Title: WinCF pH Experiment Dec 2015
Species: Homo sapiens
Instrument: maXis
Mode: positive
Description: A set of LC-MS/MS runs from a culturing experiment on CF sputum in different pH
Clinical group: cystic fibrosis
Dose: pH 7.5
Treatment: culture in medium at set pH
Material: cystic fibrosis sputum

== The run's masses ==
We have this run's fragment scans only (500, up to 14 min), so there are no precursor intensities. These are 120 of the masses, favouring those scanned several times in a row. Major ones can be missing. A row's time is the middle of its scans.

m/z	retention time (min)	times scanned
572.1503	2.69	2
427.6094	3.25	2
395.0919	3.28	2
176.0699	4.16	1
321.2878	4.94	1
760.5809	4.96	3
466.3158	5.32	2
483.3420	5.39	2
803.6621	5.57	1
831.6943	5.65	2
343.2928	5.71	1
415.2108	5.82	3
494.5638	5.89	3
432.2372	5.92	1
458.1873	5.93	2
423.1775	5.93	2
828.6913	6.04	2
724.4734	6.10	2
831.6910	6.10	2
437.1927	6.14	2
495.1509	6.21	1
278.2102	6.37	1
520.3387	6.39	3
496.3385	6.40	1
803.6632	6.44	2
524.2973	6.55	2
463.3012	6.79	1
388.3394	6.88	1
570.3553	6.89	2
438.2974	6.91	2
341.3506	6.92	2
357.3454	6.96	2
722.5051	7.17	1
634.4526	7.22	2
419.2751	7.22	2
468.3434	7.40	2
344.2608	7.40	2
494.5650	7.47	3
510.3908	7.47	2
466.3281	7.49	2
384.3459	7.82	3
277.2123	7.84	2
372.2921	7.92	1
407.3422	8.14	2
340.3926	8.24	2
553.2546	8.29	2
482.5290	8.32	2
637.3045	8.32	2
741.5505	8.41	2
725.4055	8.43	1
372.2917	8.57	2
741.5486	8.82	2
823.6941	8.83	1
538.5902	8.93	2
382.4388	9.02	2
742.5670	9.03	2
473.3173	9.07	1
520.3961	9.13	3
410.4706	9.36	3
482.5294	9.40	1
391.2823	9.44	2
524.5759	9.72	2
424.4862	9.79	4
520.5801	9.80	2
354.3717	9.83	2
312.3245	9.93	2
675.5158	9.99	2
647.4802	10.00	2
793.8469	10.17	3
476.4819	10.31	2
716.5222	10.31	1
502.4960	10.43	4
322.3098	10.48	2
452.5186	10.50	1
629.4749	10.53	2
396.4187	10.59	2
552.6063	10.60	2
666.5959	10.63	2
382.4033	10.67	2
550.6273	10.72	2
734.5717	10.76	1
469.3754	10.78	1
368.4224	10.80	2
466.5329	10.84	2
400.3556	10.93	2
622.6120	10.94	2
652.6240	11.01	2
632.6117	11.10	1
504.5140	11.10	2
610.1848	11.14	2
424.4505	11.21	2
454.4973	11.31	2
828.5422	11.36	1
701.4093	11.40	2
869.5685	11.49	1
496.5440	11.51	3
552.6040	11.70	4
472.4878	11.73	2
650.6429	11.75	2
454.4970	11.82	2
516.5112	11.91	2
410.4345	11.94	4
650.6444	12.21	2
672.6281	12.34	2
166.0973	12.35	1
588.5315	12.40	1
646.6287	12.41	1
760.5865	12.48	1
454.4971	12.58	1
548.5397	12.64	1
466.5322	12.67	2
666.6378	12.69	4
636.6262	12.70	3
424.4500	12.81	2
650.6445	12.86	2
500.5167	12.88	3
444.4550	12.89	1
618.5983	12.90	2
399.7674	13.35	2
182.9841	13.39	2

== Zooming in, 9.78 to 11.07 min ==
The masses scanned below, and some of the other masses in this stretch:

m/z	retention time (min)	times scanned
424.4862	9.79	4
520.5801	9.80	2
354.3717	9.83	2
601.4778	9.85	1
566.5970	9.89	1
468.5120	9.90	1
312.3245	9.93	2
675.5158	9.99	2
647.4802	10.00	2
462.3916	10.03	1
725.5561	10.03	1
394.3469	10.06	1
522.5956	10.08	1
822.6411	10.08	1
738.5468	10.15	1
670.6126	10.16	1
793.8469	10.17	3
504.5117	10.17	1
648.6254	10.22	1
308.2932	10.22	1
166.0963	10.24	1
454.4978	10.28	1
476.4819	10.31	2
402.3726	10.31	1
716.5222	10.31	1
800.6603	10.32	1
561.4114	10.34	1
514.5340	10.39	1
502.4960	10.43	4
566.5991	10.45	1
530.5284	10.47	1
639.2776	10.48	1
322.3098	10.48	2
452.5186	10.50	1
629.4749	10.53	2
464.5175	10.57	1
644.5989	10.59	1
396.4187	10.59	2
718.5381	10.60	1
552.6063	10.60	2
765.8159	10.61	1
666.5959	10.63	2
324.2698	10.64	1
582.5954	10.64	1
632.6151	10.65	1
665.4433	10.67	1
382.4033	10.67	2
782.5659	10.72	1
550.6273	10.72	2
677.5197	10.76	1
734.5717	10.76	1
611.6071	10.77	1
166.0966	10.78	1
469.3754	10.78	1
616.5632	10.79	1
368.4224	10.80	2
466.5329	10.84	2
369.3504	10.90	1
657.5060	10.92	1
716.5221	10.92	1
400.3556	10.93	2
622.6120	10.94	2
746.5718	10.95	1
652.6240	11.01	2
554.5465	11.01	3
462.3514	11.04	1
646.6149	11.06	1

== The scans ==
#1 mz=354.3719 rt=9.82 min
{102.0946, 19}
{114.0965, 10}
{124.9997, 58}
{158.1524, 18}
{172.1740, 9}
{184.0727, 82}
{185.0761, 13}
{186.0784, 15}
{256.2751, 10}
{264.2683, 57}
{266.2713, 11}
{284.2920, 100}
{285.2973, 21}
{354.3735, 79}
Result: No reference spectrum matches. Formula: undetermined.

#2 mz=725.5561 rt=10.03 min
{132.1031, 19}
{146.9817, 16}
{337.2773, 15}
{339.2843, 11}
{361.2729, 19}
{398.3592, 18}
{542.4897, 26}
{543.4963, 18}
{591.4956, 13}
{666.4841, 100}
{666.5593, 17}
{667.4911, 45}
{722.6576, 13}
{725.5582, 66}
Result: Tentatively the lipid SM 36:4;O2 (C41H77N2O6P, [M+H]+).

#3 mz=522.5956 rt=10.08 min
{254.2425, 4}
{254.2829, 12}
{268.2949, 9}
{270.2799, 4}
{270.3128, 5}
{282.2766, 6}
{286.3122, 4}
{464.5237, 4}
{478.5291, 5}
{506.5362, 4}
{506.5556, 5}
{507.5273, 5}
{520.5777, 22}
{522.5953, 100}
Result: Ion formula probably C36H76N+.

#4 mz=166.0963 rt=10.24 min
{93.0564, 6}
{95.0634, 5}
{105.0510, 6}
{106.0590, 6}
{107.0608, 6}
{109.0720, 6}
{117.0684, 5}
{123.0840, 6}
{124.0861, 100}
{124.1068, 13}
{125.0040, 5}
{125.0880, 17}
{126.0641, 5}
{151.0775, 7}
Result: Likely formula C8H11N3O ([M+H]+, ion C8H12N3O+). This scan alone may not settle the call.
Structure candidates for C8H11N3O [M+H]+, most likely first:
  N-(4,6-dimethylpyrimidin-2-yl)acetamide, CC(=O)Nc1nc(C)cc(C)n1, p=0.15
  none of these, p=0.85

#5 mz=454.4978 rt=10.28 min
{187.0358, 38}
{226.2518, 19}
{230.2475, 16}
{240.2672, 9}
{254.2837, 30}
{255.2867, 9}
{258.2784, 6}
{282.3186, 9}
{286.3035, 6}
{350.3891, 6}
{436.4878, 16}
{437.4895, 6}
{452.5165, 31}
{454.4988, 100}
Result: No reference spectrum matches. Formula: undetermined. Precursor loses H2O to 436.4878.

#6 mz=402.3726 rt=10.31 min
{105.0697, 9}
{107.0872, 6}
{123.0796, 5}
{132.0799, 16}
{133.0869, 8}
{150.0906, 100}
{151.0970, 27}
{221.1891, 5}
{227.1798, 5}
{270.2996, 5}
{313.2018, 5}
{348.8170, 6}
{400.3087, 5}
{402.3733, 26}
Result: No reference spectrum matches. Candidate ion formulas, none certain: C27H48NO+, score 0.17. Low-mass fragments fit 132.0799 C9H10N+, 105.0697 C8H9+.

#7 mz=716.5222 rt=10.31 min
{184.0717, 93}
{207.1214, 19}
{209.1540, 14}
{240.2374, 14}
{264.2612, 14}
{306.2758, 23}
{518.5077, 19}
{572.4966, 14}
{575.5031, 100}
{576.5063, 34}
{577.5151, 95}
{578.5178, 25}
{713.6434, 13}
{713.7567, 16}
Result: Ion formula probably C39H75NO8P+. Likely class: Glycerophospholipids.

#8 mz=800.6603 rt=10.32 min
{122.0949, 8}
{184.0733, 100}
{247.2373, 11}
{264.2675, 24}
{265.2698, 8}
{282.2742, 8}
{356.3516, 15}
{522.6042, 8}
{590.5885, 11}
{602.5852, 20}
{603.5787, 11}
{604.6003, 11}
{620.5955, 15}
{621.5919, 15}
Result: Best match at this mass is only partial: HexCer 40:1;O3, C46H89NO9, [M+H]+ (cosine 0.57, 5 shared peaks). Formula: undetermined. Precursor loses C6H12O6 to 620.5955.

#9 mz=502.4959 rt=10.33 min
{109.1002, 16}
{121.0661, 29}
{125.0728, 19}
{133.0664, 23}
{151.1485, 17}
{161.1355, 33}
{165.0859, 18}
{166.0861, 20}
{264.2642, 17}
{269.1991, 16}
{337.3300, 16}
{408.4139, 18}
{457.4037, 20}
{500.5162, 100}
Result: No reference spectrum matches. Formula: undetermined. Low-mass fragments fit 151.1485 C11H19+, 109.1002 C8H13+.

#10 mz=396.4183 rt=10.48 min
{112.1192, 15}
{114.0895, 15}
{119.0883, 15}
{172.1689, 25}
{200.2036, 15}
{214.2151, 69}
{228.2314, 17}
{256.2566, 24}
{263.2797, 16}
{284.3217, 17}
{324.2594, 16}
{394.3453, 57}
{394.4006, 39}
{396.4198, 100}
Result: Ion formula probably C26H54NO+. Some main peaks are unassigned, so the spectrum may be mixed.

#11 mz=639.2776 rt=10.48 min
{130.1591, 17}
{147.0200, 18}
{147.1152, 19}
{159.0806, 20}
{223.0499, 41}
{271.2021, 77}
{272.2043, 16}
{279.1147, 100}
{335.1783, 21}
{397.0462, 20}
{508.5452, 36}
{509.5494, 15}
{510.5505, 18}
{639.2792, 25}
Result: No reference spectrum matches. Formula: undetermined. Low-mass fragments fit 130.1591 C8H20N+.

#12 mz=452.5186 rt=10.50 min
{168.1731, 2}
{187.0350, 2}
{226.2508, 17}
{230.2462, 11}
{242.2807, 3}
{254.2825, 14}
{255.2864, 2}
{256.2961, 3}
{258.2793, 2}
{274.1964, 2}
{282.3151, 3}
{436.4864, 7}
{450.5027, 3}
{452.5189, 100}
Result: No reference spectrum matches. Formula: undetermined. Low-mass fragments fit 168.1731 C11H22N+.

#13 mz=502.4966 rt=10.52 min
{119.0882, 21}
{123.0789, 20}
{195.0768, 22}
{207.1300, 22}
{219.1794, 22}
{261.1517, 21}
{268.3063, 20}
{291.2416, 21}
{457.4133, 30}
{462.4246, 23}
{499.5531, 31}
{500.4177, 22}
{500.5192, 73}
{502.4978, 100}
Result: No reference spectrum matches. Formula: undetermined.

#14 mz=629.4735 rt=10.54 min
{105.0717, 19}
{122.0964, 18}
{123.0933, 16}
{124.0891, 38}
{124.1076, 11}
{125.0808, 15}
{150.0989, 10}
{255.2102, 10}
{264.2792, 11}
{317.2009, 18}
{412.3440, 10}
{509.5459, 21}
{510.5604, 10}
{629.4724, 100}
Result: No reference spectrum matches. Formula: undetermined. Low-mass fragments fit 122.0964 C8H12N+.

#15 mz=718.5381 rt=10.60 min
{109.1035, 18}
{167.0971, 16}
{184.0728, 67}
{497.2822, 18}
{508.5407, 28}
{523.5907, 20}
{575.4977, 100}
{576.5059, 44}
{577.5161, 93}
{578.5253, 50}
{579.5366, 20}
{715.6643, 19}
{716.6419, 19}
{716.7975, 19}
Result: Ion formula probably C39H77NO8P+. This scan alone may not settle the call.

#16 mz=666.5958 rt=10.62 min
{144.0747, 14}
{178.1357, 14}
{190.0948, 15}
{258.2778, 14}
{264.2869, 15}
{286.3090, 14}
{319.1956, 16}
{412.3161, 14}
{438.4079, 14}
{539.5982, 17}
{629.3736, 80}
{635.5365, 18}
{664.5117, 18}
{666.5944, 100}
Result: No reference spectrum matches. Formula: undetermined.

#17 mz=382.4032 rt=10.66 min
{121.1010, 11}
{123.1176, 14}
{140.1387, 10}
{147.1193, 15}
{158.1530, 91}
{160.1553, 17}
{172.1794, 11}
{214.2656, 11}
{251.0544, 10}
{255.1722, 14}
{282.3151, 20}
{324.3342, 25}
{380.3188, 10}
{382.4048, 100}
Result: Ion formula probably C25H52NO+.

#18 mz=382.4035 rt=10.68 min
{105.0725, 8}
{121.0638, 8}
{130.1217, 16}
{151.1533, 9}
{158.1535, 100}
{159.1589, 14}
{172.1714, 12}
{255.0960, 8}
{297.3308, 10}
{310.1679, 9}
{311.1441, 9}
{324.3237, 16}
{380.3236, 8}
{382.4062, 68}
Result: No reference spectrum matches. Candidate ion formulas, none certain: C25H52NO+, score 0.57. Top candidate: [M+H]+ of C25H51NO.

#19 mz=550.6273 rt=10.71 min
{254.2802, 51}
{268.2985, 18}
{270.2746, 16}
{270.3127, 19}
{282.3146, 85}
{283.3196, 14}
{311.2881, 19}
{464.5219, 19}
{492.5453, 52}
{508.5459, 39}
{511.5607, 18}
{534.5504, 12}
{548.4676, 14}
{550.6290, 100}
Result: Ion formula probably C38H80N+.

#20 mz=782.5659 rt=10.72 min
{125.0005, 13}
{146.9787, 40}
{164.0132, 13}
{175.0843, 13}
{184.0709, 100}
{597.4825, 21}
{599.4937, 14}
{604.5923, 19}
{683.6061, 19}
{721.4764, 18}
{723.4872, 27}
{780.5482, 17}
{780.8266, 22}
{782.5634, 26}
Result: Ion formula probably C44H81NO8P+.

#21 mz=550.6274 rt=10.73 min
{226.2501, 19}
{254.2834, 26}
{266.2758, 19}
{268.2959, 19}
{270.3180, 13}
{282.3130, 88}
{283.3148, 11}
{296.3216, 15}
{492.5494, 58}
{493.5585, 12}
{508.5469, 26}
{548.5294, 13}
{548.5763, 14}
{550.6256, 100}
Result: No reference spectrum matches. Candidate ion formulas, none certain: C38H80N+, score 0.25.

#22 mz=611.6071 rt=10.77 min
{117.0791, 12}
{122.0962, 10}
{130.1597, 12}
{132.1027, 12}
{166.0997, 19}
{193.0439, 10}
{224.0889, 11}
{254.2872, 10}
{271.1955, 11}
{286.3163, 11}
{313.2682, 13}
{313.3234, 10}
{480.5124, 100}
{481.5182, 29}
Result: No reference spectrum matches. Candidate ion formulas, none certain: C38H79N2O3+, score 0.32. Low-mass fragments fit 130.1597 C8H20N+, 122.0962 C8H12N+.

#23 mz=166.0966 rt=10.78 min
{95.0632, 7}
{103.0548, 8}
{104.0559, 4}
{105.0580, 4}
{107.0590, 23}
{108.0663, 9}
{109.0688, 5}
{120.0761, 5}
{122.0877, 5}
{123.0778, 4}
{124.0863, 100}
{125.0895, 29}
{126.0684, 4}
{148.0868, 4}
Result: Ion formula probably C8H12N3O+. This spectrum alone may not be enough to confirm it.

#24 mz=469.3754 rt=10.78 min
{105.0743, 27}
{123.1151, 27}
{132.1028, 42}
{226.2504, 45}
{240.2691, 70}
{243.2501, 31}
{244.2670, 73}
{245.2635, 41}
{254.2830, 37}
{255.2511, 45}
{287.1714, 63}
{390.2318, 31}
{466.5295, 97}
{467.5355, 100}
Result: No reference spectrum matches. Formula: undetermined.

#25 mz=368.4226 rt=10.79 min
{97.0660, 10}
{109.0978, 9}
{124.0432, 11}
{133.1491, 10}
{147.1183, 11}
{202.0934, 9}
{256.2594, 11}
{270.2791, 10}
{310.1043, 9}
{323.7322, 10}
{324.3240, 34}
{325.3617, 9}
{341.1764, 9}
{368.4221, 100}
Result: Ion formula probably C25H54N+.

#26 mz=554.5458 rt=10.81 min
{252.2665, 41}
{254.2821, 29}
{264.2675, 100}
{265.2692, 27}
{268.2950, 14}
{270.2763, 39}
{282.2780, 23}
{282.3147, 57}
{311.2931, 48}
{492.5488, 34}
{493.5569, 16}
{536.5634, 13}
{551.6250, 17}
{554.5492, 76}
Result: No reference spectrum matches. Candidate ion formulas, none certain: C35H72NO3+, score 0.60. Top candidate: [M+H]+ of C35H71NO3.

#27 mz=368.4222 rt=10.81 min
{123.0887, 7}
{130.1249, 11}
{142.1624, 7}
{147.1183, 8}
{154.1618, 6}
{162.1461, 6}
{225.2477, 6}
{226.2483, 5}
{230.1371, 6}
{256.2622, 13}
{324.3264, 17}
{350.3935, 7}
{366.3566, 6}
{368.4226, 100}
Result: Ion formula probably C25H54N+.

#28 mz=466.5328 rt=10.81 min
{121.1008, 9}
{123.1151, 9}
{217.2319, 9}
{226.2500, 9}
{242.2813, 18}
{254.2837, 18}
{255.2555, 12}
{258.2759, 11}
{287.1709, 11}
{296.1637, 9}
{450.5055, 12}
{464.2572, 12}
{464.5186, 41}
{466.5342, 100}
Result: Ion formula probably C32H68N+.

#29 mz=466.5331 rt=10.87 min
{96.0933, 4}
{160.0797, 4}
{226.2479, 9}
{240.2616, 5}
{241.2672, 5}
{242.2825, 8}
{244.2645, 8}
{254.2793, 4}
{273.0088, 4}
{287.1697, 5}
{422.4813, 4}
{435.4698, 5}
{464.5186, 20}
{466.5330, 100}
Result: Ion formula probably C32H68N+.

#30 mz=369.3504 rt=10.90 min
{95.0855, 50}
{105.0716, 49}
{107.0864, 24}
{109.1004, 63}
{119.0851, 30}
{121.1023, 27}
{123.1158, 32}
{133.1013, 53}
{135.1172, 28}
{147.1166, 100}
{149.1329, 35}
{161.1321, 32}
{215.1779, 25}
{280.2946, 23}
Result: Composition C27H45+; not identified further.

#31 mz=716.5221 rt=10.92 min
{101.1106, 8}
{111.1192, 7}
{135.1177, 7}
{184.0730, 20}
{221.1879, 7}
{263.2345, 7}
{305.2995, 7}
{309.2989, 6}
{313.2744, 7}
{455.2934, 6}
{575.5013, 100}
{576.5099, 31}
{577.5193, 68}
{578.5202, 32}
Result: Ion formula probably C39H75NO8P+. Likely class: Glycerophospholipids.

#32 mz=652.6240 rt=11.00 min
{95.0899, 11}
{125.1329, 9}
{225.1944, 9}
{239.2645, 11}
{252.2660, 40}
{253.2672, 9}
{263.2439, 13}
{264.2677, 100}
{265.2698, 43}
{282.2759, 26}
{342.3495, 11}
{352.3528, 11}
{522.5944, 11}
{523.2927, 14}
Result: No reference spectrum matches. Formula: undetermined. Low-mass fragments fit 125.1329 C9H17+.

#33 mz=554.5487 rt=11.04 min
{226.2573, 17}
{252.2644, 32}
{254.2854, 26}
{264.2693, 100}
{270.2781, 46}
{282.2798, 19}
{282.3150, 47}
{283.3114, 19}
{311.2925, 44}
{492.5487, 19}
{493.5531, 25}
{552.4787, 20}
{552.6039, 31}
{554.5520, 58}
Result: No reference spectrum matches. Candidate ion formulas, none certain: C35H72NO3+, score 0.56. Top candidate: [M+H]+ of C35H71NO3.

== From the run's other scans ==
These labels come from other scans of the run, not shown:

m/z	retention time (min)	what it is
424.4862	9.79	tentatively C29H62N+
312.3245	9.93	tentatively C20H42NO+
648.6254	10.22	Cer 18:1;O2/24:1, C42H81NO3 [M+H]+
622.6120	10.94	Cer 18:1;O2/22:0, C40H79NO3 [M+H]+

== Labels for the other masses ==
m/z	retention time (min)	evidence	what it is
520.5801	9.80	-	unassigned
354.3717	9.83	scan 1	unassigned
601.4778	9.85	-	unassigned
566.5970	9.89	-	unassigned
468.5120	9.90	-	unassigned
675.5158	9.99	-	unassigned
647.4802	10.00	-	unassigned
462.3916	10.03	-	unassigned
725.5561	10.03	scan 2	tentatively SM 36:4;O2, C41H77N2O6P [M+H]+
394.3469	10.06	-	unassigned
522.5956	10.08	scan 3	tentatively C36H76N+
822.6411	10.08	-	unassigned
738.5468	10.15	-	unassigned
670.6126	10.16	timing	probably [M+Na]+ of the molecule that gives 648.6254 (Cer 18:1;O2/24:1)
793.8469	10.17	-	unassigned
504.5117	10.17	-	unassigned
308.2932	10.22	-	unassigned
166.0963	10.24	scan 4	probably C8H11N3O [M+H]+
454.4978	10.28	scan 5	unassigned
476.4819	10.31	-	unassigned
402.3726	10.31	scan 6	unassigned
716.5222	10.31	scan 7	tentatively C39H75NO8P+
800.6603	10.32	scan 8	unassigned
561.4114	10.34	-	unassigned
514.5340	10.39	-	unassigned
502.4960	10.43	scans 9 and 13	unassigned
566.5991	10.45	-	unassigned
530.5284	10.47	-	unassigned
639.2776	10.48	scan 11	unassigned
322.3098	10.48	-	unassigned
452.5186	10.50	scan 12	unassigned
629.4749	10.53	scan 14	unassigned
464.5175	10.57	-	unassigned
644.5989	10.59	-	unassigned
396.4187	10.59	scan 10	tentatively C26H54NO+ (the spectrum may be mixed)
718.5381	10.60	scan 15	tentatively C39H77NO8P+
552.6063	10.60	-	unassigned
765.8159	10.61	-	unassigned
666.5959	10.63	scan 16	unassigned
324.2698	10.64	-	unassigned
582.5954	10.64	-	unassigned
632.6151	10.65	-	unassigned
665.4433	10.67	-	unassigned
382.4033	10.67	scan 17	tentatively C25H52NO+
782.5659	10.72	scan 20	tentatively C44H81NO8P+
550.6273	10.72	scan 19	tentatively C38H80N+
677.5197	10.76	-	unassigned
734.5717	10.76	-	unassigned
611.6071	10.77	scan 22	unassigned
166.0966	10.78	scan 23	tentatively C8H12N3O+
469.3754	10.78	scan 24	unassigned
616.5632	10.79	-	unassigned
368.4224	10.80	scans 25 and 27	tentatively C25H54N+
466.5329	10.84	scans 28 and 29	tentatively C32H68N+
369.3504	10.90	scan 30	C27H45+
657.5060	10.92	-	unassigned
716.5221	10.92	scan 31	tentatively C39H75NO8P+
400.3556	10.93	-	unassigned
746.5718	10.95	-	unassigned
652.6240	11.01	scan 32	unassigned
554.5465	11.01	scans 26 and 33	unassigned
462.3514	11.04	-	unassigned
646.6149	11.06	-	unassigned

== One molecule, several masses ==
- At 10.22 min, 2 masses probably come from one molecule, Cer 18:1;O2/24:1 (C42H81NO3): 648.6254 [M+H]+ and 670.6126 [M+Na]+.